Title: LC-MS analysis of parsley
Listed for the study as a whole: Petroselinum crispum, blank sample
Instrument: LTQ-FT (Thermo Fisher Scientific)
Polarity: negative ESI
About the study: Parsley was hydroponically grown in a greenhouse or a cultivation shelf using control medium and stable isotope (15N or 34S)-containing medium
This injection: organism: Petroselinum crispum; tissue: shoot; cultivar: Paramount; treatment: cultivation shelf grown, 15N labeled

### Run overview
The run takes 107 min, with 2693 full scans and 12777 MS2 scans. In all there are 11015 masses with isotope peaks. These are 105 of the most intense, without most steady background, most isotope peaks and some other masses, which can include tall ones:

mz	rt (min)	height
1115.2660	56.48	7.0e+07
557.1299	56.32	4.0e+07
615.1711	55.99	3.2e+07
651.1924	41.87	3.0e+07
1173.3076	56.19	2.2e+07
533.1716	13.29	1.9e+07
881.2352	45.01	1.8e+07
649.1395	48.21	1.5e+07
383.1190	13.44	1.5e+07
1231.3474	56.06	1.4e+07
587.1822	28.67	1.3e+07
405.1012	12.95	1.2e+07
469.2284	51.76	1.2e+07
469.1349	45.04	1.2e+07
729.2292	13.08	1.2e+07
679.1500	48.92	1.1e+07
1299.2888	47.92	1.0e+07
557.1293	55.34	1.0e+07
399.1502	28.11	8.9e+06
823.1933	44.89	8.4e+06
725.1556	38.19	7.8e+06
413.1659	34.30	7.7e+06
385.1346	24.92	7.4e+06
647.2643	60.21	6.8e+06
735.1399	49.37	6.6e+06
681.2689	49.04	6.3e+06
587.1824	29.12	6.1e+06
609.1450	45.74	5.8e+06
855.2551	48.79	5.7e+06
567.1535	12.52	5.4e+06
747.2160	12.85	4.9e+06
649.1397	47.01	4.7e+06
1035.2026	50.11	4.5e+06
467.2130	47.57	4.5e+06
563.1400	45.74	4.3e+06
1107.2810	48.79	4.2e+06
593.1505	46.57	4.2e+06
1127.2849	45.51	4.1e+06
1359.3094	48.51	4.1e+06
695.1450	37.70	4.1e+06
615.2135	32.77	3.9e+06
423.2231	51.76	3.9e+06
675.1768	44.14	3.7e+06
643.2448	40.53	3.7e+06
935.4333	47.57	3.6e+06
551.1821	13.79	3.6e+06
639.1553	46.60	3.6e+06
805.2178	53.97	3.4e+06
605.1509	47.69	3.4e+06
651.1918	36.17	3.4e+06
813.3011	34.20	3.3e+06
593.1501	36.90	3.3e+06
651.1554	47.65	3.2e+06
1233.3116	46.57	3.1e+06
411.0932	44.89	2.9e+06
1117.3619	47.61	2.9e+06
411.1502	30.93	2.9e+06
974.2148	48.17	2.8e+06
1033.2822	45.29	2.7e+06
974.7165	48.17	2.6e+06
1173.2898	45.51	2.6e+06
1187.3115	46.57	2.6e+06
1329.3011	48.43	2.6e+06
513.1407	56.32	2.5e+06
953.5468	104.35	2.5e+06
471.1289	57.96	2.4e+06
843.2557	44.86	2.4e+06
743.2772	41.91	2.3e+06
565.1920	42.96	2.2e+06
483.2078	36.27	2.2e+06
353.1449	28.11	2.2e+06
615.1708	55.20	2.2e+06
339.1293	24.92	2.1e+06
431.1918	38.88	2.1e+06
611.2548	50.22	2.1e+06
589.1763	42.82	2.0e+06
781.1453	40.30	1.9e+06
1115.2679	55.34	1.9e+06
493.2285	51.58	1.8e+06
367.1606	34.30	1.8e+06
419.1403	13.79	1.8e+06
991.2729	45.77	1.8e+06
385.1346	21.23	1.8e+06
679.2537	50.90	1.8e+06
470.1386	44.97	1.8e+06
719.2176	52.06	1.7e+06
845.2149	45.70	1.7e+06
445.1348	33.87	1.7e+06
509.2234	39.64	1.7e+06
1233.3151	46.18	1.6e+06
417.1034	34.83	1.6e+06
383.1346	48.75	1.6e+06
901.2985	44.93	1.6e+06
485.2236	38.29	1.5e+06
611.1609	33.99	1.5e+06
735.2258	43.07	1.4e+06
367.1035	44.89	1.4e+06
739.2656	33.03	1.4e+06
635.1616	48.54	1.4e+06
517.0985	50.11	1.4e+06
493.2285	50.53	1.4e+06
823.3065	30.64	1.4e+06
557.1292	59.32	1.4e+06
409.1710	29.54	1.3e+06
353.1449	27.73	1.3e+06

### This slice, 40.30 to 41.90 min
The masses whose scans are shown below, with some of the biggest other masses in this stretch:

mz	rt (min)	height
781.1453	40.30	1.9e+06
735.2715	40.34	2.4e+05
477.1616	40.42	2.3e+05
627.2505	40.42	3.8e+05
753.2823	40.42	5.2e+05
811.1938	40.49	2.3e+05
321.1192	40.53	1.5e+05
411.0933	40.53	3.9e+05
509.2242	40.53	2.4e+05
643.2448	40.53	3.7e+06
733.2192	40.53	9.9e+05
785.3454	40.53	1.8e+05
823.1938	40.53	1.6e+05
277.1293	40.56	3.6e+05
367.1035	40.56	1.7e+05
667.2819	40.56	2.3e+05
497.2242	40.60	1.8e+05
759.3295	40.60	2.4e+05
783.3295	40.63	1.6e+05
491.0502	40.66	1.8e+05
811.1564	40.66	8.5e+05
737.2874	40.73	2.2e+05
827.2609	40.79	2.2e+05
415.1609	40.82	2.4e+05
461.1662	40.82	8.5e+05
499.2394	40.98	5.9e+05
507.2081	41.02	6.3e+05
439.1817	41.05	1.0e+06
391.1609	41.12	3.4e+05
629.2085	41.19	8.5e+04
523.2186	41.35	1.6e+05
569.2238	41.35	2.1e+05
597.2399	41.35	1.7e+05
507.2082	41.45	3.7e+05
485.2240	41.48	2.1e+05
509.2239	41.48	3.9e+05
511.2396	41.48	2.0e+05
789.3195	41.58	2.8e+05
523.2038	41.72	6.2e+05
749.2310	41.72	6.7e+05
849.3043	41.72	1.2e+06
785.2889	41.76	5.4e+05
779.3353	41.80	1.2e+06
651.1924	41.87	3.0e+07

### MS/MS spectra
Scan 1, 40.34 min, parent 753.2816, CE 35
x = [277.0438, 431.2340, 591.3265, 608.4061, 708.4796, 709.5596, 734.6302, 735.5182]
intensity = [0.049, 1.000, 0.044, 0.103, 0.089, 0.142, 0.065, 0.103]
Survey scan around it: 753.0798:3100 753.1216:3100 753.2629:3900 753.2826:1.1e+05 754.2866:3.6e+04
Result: Candidate ion formulas, none certain: C45H41N2O9- 0.13.

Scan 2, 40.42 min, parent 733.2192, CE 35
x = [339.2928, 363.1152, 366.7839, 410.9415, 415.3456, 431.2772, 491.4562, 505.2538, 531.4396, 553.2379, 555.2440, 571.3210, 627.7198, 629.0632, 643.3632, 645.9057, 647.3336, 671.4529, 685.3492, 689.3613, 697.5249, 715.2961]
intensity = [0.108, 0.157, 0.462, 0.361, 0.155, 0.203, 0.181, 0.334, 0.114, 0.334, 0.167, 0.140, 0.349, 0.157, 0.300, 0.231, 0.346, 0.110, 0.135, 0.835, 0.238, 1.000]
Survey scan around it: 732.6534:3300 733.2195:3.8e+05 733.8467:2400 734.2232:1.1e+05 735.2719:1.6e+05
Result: Ion formula probably C31H41O20-. Much of the strong signal is not assigned to this ion.

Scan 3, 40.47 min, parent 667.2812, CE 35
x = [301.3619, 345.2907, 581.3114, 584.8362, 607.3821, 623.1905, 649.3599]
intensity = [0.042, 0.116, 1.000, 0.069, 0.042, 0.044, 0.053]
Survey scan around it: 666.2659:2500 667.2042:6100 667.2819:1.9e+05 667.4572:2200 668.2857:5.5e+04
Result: Candidate ion formulas, none certain: C37H42F3N2O4S- 0.22.

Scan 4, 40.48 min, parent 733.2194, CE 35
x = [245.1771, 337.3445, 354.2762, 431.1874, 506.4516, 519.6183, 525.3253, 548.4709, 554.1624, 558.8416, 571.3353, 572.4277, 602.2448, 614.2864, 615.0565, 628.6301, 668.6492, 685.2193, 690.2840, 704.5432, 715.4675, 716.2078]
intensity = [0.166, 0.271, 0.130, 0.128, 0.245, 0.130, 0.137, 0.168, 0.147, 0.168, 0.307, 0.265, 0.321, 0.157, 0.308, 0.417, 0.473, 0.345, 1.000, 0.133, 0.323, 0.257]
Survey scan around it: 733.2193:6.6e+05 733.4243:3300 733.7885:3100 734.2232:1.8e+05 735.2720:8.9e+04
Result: Ion formula probably C31H41O20-. Much of the strong signal is not assigned to this ion.

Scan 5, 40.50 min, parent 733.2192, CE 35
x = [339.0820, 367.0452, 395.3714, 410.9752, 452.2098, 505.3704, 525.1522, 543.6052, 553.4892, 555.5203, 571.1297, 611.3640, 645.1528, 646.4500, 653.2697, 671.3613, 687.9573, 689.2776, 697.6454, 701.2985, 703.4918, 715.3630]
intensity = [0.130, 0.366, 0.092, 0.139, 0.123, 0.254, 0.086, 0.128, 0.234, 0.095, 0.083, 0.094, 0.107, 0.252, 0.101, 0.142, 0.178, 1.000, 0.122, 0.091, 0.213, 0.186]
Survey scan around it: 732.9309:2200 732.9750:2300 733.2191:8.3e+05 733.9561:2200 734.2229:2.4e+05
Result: Ion formula probably C31H41O20-. Much of the strong signal is not assigned to this ion.

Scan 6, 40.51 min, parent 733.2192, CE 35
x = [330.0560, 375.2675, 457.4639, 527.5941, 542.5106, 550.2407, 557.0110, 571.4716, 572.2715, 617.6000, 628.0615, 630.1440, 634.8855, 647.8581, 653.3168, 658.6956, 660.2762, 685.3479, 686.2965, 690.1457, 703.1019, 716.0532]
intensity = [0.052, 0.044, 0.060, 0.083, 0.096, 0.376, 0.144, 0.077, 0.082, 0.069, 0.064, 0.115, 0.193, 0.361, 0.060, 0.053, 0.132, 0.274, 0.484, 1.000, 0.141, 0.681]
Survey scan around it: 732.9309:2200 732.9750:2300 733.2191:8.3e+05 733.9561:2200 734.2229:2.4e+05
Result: Ion formula probably C31H41O20-. This scan alone may not settle the call. Much of the strong signal is not assigned to this ion.

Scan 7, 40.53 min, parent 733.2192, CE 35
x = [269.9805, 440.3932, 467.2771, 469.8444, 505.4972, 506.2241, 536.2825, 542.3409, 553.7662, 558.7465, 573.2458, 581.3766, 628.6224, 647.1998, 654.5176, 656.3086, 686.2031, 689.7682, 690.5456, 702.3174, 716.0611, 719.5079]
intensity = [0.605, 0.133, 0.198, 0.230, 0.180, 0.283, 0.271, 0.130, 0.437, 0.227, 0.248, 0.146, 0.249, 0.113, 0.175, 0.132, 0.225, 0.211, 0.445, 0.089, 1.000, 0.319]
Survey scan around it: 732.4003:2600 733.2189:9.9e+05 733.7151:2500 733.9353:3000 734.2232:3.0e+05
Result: Ion formula probably C31H41O20-. This scan alone may not settle the call. Much of the strong signal is not assigned to this ion.

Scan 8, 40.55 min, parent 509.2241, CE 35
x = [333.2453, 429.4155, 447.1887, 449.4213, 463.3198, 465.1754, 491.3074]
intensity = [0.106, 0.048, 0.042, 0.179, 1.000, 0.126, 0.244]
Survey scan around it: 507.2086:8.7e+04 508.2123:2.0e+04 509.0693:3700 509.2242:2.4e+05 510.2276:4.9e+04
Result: Ion formula probably C22H37O13-. This scan alone may not settle the call. Much of the strong signal is not assigned to this ion.

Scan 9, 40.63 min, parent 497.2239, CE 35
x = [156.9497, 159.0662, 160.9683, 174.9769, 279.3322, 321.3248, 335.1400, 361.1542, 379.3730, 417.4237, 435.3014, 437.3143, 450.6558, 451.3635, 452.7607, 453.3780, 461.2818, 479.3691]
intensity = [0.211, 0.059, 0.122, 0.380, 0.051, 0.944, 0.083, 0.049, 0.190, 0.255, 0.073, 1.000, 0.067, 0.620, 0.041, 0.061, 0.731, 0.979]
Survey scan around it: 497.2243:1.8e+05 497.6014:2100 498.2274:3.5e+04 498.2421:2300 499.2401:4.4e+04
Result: Ion formula probably C21H37O13-. Much of the strong signal is not assigned to this ion.

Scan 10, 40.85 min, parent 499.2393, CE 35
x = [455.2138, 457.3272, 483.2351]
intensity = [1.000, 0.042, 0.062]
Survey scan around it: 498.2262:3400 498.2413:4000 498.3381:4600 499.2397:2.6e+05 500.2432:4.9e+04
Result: Candidate ion formulas, none certain: C21H39O13- 0.43; C34H31N2O2- 0.12.

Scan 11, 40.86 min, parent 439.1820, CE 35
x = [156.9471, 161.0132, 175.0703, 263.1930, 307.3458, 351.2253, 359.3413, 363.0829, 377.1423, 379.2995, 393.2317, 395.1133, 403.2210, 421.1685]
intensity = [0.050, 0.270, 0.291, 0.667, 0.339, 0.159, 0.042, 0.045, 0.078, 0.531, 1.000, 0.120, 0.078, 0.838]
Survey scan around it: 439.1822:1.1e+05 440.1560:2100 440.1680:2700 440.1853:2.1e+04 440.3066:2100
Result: Ion formula probably C18H31O12-. This scan alone may not settle the call. Much of the strong signal is not assigned to this ion.

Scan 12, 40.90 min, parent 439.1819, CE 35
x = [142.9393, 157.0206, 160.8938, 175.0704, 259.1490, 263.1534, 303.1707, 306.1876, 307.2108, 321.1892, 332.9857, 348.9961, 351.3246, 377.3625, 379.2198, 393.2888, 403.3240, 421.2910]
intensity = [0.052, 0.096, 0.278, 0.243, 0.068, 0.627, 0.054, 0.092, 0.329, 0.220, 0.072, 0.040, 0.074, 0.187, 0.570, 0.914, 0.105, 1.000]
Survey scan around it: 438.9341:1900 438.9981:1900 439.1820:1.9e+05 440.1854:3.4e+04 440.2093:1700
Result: Ion formula probably C18H31O12-. This scan alone may not settle the call. Much of the strong signal is not assigned to this ion.

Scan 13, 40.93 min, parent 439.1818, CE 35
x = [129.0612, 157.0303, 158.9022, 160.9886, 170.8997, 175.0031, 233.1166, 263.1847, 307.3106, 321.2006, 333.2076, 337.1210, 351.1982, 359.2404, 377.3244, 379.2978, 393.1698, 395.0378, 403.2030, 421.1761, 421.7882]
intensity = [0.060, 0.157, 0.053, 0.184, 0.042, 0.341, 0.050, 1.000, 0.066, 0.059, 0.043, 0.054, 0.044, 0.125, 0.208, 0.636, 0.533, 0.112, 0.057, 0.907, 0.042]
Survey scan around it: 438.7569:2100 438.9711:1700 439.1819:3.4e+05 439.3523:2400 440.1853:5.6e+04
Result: Ion formula probably C18H31O12-.

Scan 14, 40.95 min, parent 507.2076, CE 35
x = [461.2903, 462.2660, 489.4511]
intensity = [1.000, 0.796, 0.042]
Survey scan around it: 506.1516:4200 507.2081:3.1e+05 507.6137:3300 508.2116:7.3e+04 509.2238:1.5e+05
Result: Ion formula probably C22H35O13-. This scan alone may not settle the call. Much of the strong signal is not assigned to this ion.

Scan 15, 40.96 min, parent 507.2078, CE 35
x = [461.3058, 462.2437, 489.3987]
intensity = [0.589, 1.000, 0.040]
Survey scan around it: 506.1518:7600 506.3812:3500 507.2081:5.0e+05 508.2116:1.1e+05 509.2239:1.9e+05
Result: Ion formula probably C22H35O13-. This scan alone may not settle the call. Much of the strong signal is not assigned to this ion.

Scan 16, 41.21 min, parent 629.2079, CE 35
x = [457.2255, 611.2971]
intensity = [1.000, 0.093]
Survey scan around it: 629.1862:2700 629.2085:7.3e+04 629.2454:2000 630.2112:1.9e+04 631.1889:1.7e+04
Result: Ion formula probably C28H37O16-.

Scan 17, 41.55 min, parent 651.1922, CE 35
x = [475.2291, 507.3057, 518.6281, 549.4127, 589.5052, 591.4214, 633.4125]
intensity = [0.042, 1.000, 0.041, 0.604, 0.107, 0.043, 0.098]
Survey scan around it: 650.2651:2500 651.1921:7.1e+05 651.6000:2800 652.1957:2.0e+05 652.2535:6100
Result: Ion formula probably C30H35O16-. This scan alone may not settle the call. Much of the strong signal is not assigned to this ion.

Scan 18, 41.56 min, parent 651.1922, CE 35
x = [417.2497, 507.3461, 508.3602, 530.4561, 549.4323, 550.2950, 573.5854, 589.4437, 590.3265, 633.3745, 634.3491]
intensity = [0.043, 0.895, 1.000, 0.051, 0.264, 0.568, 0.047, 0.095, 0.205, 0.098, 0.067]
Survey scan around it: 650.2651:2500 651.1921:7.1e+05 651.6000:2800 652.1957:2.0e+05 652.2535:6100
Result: Ion formula probably C30H35O16-. This scan alone may not settle the call. Much of the strong signal is not assigned to this ion.

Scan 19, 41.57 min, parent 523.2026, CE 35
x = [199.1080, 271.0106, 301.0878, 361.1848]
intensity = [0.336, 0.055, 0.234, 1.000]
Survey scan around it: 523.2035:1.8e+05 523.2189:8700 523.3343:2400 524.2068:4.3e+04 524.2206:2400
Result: Candidate ion formulas, none certain: C27H31N4O5S- 0.09.

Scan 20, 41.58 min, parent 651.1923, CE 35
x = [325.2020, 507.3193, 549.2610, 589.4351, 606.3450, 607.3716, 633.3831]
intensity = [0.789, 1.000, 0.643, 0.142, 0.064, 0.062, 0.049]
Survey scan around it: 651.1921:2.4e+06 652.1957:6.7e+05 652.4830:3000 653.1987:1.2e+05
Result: Ion formula probably C30H35O16-. This scan alone may not settle the call. Much of the strong signal is not assigned to this ion.

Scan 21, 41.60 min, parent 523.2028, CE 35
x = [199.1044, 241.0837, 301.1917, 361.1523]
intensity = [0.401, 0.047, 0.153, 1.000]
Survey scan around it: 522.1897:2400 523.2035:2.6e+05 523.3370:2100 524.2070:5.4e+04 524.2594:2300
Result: Ion formula probably C22H35O14-.

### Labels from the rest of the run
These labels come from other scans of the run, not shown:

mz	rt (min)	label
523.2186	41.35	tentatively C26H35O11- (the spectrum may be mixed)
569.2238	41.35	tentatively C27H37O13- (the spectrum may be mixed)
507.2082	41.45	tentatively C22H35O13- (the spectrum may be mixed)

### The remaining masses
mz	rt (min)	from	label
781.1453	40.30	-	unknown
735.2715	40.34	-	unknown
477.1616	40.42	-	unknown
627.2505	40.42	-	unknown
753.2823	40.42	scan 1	unknown
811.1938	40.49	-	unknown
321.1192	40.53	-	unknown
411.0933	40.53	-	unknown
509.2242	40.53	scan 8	tentatively C22H37O13- (the spectrum may be mixed)
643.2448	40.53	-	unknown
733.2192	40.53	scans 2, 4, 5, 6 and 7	tentatively C31H41O20- (the spectrum may be mixed)
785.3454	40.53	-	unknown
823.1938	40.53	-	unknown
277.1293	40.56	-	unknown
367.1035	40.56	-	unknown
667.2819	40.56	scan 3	unknown
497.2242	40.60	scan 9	tentatively C21H37O13- (the spectrum may be mixed)
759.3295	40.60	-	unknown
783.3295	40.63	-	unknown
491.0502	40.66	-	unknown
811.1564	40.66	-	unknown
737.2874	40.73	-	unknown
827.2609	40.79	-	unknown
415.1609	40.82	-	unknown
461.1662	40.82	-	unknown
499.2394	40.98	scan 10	unknown
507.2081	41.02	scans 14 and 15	tentatively C22H35O13- (the spectrum may be mixed)
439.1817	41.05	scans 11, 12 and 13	tentatively C18H31O12- (the spectrum may be mixed)
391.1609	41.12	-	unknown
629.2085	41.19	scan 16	tentatively C28H37O16-
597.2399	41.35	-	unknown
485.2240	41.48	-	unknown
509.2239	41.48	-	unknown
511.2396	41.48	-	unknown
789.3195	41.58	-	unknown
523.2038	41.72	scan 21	tentatively C22H35O14-
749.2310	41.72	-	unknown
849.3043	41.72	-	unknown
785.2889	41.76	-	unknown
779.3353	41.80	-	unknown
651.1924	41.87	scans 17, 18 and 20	tentatively C30H35O16- (the spectrum may be mixed)